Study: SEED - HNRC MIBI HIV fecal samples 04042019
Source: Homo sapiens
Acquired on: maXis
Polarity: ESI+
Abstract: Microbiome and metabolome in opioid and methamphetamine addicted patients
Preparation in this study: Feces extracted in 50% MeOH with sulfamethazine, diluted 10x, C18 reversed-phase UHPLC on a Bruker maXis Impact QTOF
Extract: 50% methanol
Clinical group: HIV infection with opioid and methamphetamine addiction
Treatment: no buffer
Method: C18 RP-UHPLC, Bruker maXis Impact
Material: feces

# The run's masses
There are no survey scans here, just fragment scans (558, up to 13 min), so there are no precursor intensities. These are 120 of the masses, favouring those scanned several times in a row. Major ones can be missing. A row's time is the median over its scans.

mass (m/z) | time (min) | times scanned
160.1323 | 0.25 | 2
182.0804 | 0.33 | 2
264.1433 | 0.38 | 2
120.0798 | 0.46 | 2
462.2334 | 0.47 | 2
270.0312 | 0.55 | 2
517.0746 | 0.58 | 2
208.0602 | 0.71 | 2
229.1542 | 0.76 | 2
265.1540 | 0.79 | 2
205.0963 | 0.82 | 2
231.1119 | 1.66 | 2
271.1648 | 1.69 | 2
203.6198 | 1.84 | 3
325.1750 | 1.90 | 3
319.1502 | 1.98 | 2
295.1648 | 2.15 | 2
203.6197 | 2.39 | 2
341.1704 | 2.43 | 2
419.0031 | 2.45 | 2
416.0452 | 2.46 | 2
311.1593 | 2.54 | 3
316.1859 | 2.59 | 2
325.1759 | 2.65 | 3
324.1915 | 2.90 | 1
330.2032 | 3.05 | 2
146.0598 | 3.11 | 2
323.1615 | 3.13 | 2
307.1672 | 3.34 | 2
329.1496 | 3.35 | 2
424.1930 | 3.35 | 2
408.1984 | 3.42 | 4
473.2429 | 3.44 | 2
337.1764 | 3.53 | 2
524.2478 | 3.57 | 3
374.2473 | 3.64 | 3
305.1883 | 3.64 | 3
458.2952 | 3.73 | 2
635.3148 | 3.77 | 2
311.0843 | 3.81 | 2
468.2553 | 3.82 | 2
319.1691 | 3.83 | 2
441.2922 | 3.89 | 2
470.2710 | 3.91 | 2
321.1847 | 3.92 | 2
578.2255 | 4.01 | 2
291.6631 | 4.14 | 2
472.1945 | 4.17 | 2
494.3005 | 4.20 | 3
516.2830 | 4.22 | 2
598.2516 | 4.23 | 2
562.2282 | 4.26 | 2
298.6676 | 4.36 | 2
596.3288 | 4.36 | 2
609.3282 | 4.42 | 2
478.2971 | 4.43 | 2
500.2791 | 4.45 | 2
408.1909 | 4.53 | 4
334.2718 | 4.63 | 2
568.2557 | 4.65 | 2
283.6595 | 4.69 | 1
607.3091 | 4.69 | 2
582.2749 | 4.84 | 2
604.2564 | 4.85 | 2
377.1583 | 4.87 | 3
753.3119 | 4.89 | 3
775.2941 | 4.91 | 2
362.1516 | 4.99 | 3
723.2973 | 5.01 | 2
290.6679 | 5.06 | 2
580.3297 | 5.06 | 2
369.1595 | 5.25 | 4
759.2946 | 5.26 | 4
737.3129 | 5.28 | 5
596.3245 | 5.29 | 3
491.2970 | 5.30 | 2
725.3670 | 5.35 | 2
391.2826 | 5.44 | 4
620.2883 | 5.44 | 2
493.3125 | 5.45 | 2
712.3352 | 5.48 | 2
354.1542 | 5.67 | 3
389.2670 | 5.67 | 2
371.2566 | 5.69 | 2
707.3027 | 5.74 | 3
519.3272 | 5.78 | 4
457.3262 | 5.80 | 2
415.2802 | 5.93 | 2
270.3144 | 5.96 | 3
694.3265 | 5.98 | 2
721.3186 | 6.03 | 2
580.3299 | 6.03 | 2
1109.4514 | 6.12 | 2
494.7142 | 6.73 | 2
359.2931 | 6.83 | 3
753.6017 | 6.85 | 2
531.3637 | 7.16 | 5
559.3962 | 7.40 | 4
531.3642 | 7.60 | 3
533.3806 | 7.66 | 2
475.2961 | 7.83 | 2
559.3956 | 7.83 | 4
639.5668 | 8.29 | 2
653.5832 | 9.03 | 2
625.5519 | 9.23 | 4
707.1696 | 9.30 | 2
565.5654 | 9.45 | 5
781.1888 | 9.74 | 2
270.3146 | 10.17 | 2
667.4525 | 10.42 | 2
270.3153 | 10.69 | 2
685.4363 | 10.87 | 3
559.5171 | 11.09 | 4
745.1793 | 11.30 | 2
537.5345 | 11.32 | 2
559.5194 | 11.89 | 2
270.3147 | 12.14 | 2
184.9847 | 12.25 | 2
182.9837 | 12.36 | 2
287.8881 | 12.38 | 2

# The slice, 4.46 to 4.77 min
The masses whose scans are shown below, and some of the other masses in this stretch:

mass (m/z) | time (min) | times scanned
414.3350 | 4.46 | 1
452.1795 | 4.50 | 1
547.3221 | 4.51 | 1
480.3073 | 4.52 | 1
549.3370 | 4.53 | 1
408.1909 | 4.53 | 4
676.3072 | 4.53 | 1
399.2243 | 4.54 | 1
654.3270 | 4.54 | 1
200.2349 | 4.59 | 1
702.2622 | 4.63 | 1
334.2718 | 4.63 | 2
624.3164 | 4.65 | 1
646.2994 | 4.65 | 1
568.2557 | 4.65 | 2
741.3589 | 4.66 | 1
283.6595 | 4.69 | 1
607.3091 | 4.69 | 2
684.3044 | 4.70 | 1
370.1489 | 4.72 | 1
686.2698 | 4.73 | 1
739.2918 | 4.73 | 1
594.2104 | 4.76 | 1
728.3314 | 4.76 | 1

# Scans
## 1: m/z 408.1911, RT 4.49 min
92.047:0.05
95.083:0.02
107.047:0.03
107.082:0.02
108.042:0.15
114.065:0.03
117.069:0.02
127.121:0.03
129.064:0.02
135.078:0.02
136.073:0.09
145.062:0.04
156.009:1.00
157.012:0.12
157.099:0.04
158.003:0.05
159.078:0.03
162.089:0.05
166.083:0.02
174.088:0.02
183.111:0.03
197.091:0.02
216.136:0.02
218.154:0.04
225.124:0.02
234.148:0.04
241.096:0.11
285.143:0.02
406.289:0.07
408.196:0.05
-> Best ion formula, uncertain: C20H30N3O4S+. A better scan would help confirm this.

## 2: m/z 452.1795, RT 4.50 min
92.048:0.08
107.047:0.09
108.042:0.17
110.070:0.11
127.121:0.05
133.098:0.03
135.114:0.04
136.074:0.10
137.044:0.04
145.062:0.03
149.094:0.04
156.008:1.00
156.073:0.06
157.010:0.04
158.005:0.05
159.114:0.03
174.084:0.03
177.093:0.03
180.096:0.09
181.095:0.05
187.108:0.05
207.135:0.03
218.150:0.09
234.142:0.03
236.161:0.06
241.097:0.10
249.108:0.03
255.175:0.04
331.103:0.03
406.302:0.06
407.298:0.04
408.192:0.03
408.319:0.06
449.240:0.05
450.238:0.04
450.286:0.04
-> Best ion formula, uncertain: C21H30N3O6S+. A better scan would help confirm this.
Peak formulas, by exact mass: 92.048 = C6H6N+ | 110.070 = C5H8N3+ | 127.121 = C7H15N2+ | 136.074 = C8H10NO+ | 180.096 = C5H14N3O4+ | 181.095 = C9H13N2O2+ | 236.161 = C14H22NO2+

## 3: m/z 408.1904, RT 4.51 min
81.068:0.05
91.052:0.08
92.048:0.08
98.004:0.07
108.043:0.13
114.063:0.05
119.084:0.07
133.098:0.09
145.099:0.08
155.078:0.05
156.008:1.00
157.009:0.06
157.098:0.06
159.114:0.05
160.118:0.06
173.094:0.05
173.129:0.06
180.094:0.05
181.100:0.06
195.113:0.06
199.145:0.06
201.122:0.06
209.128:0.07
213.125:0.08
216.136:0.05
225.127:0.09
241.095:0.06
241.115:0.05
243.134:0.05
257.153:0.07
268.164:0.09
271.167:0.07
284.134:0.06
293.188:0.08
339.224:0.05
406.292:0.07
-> Best ion formula, uncertain: C20H30N3O4S+. A better scan would help confirm this.

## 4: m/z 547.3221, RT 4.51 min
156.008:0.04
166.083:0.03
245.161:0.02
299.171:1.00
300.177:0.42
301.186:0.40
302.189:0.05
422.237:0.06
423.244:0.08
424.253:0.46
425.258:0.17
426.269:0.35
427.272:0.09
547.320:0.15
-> Ion C32H43N4O4+, likely [M+H]+ of C32H42N4O4; structure open. Likely class: Tetrapyrroles and derivatives.
Peak formulas, by exact mass: 299.171 = C18H23N2O2+ | 422.237 = C25H32N3O3+ | 424.253 = C25H34N3O3+ | 426.269 = C25H36N3O3+ | 547.320 = C32H43N4O4+ (precursor)

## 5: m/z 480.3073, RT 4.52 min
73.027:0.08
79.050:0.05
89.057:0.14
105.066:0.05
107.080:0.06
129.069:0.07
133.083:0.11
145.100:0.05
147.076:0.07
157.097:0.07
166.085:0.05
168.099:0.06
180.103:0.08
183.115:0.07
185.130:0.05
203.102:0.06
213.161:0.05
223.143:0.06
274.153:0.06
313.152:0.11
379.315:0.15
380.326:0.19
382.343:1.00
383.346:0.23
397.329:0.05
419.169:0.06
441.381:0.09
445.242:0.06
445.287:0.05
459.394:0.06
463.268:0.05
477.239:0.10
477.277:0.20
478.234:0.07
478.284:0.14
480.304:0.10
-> Ion formula C23H47NO7P+; adduct and structure open. A better scan would help confirm this. Much of the strong signal is not assigned to this ion.

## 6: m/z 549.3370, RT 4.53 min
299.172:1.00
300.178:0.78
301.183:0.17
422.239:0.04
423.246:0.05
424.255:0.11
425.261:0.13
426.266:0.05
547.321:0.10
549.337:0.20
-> Best ion formula, uncertain: C32H43N4O4+. What was isolated is the M+2 isotope of that ion.

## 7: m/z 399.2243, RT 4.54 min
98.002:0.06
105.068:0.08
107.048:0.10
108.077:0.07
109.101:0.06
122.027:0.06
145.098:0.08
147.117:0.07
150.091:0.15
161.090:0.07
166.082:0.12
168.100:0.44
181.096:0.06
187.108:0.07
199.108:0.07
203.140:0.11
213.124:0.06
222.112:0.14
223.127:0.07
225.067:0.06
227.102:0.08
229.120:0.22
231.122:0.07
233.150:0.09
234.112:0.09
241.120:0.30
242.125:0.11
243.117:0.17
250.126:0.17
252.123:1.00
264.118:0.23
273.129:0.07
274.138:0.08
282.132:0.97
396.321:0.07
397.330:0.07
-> Ion C23H31N2O4+, likely [M+H]+ of C23H30N2O4; structure open. A better scan would help confirm this.
Peak formulas, by exact mass: 105.068 = C8H9+ | 107.048 = C7H7O+ | 109.101 = C8H13+ | 150.091 = C9H12NO+ | 161.090 = C6H13N2O3+ | 168.100 = C9H14NO2+ | 181.096 = C9H13N2O2+ | 203.140 = C14H19O+ | 213.124 = C15H17O+ | 222.112 = C12H16NO3+ | 227.102 = C10H15N2O4+ | 229.120 = C15H17O2+ | 233.150 = C15H21O2+ | 234.112 = C13H16NO3+ | 241.120 = C16H17O2+ | 252.123 = C13H18NO4+

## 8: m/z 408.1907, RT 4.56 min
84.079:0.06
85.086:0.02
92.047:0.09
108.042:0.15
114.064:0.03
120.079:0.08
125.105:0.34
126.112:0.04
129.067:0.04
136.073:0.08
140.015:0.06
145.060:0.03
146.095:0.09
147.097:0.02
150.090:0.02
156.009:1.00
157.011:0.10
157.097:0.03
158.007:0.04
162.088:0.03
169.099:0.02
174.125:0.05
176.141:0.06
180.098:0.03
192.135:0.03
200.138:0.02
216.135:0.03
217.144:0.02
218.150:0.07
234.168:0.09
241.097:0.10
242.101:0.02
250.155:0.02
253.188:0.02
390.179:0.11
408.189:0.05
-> Best ion formula, uncertain: C20H30N3O4S+. A better scan would help confirm this.

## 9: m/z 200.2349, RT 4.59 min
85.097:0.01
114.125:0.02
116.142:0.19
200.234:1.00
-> Ion formula C13H30N+; adduct and structure open. Likely class: Organonitrogen compounds.
Peak formulas, by exact mass: 116.142 = C7H18N+ loss of C6H12 | 200.234 = C13H30N+ (precursor)

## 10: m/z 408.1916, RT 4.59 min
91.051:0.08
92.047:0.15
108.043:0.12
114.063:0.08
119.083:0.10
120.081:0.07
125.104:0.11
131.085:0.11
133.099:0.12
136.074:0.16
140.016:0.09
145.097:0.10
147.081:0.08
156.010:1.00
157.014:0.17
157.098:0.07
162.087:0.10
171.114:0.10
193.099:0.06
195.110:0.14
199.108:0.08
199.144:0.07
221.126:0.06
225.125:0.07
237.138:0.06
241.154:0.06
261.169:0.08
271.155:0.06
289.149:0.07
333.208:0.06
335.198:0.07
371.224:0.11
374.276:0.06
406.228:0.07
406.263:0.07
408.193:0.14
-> Tentatively CC(C)(O)CN(CC(O)C(N)Cc1ccccc1)S(=O)(=O)c1ccc(N)cc1 (C20H29N3O4S, [M+H]+). A better scan would help confirm this.
Structure candidates for C20H29N3O4S [M+H]+, most likely first: CC(C)(O)CN(CC(O)C(N)Cc1ccccc1)S(=O)(=O)c1ccc(N)cc1 (52%) | none of these (48%)
Peak formulas, by exact mass: 108.043 = C6H6NO+ | 119.083 = C9H11+ | 120.081 = C8H10N+ | 131.085 = C10H11+ | 136.074 = C8H10NO+ | 140.016 = C6H6NOS+ | 145.097 = C6H13N2O2+ | 156.010 = C6H6NO2S+ | 171.114 = C13H15+ | 195.110 = C10H15N2O2+ | 221.126 = C12H17N2O2+ | 241.154 = C12H21N2O3+ | 408.193 = C20H30N3O4S+ (precursor)

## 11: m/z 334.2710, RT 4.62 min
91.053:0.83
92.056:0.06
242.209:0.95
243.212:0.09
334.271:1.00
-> Ion C21H36NO2+, likely [M]+ of C21H36NO2; structure open.
Structure candidates for C21H36NO2 [M]+, most likely first: C[N+](C)(CCCCCCCCCCCC(=O)O)Cc1ccccc1 (in silico) (15%) | benzyl-(2-decoxy-2-oxoethyl)-dimethylazanium, CCCCCCCCCCOC(=O)C[N+](C)(C)Cc1ccccc1 (5%) | none of these (80%)
Peak formulas, by exact mass: 91.053 = C7H7+ | 242.209 = C14H28NO2+ loss of C7H8 | 334.271 = C21H36NO2+ (precursor)

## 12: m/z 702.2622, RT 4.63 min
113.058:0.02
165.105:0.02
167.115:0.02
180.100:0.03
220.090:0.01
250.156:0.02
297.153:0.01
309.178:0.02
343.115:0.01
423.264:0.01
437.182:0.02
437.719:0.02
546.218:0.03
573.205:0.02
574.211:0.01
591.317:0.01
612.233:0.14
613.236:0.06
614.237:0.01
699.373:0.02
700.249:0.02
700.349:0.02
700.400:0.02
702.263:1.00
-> Not annotated.

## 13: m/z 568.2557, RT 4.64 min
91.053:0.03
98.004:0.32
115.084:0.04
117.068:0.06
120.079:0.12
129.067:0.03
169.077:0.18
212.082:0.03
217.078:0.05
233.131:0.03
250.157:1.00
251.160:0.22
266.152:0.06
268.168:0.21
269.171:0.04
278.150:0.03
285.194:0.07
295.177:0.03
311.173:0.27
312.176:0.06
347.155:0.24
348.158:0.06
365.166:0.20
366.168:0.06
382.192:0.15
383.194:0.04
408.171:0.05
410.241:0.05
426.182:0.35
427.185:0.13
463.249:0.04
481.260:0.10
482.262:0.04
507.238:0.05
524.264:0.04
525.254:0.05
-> Ion C29H38N5O5S+, likely [M+H]+ of C29H37N5O5S; structure open. Likely class: Carboxylic acids and derivatives.
Structure candidates for C29H37N5O5S [M+H]+, most likely first: CC(C)C(NC(N)=O)C(=O)NC(Cc1ccccc1)CC(O)C(Cc1ccccc1)NC(=O)OCc1cncs1 (in silico) (23%) | none of these (77%)
Peak formulas, by exact mass: 98.004 = C4H4NS+ | 117.068 = C9H9+ | 120.079 = C8H10N+ | 169.077 = C8H13N2S+ | 217.078 = C12H13N2S+ | 285.194 = C18H25N2O+ | 365.166 = C22H25N2OS+ | 382.192 = C22H28N3OS+ | 408.171 = C23H26N3O2S+ | 463.249 = C27H35N4OS+ | 481.260 = C27H37N4O2S+ loss of C2HNO3 | 507.238 = C28H35N4O3S+ loss of CH3NO2 | 524.264 = C28H38N5O3S+ loss of CO2

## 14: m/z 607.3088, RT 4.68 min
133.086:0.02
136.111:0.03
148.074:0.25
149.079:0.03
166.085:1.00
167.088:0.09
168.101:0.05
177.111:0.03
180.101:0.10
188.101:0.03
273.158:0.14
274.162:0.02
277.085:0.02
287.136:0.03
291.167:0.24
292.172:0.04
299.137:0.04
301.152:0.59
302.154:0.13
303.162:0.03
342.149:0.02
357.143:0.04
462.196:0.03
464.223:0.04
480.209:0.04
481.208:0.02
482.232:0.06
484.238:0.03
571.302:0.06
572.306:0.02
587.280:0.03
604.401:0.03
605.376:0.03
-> Ion C33H43N4O7+, likely [M+H]+ of C33H42N4O7; structure open. Likely class: Tetrapyrroles and derivatives.
Peak formulas, by exact mass: 148.074 = C9H10NO+ | 166.085 = C9H12NO2+ | 168.101 = C9H14NO2+ | 180.101 = C10H14NO2+ | 273.158 = C16H21N2O2+ | 291.167 = C16H23N2O3+ | 299.137 = C17H19N2O3+ | 301.152 = C17H21N2O3+

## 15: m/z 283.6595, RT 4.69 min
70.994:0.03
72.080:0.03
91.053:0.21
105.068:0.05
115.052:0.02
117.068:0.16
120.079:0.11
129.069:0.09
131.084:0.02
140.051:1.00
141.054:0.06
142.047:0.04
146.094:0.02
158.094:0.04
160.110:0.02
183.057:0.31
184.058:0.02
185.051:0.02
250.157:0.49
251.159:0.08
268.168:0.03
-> Unknown.

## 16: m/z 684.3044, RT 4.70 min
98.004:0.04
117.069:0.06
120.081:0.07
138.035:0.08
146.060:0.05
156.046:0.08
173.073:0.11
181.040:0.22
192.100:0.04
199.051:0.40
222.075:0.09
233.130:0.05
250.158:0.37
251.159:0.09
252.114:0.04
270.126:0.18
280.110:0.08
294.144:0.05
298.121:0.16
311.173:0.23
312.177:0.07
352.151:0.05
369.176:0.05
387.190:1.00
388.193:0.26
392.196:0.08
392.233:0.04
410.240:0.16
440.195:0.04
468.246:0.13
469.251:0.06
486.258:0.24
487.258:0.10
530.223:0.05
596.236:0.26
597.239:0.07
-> Fragments with one fitting formula: 120.081 C8H10N+, 117.069 C9H9+.

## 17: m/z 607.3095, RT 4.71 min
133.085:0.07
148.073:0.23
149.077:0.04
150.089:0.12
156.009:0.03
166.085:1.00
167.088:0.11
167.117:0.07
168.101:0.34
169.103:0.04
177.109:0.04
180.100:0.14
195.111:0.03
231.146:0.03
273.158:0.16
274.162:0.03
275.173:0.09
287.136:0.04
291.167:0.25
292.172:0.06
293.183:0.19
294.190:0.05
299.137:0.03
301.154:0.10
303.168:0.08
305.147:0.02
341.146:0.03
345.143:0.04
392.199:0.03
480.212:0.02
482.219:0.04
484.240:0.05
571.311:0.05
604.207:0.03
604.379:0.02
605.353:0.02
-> Best ion formula, uncertain: C33H43N4O7+. Likely class: Tetrapyrroles and derivatives.
Peak formulas, by exact mass: 148.073 = C7H8N4+• | 150.089 = C9H12NO+ | 166.085 = C9H12NO2+ | 167.117 = C9H15N2O+ | 168.101 = C9H14NO2+ | 180.100 = C10H14NO2+ | 273.158 = C16H21N2O2+ | 275.173 = C16H23N2O2+ | 287.136 = C16H19N2O3+ | 291.167 = C16H23N2O3+ | 293.183 = C16H25N2O3+ | 294.190 = C13H28NO6+ | 303.168 = C17H23N2O3+

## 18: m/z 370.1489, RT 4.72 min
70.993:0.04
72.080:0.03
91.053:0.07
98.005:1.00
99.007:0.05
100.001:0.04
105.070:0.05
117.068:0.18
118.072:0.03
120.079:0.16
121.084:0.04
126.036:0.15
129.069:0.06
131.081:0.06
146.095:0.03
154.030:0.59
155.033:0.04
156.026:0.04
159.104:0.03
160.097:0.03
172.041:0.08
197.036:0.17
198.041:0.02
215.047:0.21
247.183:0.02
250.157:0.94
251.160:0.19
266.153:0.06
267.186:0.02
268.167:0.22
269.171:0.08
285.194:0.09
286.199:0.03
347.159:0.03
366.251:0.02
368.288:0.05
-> Fragments with one fitting formula: 129.069 C10H9+, 117.068 C9H9+.

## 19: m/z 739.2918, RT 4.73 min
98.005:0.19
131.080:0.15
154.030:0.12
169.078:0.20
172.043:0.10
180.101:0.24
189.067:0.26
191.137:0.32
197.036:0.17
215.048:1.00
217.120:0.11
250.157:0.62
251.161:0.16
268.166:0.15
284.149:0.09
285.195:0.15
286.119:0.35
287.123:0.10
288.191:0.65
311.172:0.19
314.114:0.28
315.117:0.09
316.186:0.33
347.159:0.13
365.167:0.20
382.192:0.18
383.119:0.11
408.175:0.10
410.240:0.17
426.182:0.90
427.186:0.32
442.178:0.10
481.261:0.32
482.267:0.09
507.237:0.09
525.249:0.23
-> Best ion formula, uncertain: C36H47N6O7S2+. Likely class: Carboxylic acids and derivatives.
Structure candidates for C36H46N6O7S2 [M+H]+, most likely first: CC(C)C(NC(=O)NCc1csc(C(C)(C)OO)n1)C(=O)NC(Cc1ccccc1)CC(O)C(Cc1ccccc1)NC(=O)OCc1cncs1 (in silico) (11%) | CC(CO)c1nc(CN(O)C(=O)NC(C(=O)NC(Cc2ccccc2)CC(O)C(Cc2ccccc2)NC(=O)OCc2cncs2)C(C)C)cs1 (in silico) (4%) | none of these (85%)
Peak formulas, by exact mass: 98.005 = C4H4NS+ | 131.080 = C5H11N2O2+ | 154.030 = C7H8NOS+ | 169.078 = C8H13N2S+ | 172.043 = C3H10NO7+ | 180.101 = C10H14NO2+ | 191.137 = C8H19N2O3+

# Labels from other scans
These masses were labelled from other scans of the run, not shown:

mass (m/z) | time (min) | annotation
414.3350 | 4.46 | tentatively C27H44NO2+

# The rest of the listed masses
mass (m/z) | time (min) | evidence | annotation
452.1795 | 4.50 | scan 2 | tentatively C21H30N3O6S+
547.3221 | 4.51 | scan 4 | probably C32H42N4O4 [M+H]+
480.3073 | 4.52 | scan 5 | probably C23H47NO7P+ (the spectrum may be mixed)
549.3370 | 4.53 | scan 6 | perhaps an isotope peak of C32H43N4O4+
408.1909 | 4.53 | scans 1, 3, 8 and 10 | tentatively CC(C)(O)CN(CC(O)C(N)Cc1ccccc1)S(=O)(=O)c1ccc(N)cc1, C20H29N3O4S [M+H]+
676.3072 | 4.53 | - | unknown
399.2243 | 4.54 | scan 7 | probably C23H30N2O4 [M+H]+
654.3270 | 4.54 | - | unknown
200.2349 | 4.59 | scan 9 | C13H30N+
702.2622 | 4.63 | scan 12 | unknown
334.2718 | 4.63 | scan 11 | probably C21H36NO2 [M]+
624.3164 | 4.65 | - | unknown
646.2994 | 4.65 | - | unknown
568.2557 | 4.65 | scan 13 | probably C29H37N5O5S [M+H]+
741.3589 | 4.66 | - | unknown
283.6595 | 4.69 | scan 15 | unknown
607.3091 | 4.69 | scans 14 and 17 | probably C33H42N4O7 [M+H]+
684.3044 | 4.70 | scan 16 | unknown
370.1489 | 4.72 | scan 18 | unknown
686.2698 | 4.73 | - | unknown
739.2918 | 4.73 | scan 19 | tentatively C36H47N6O7S2+
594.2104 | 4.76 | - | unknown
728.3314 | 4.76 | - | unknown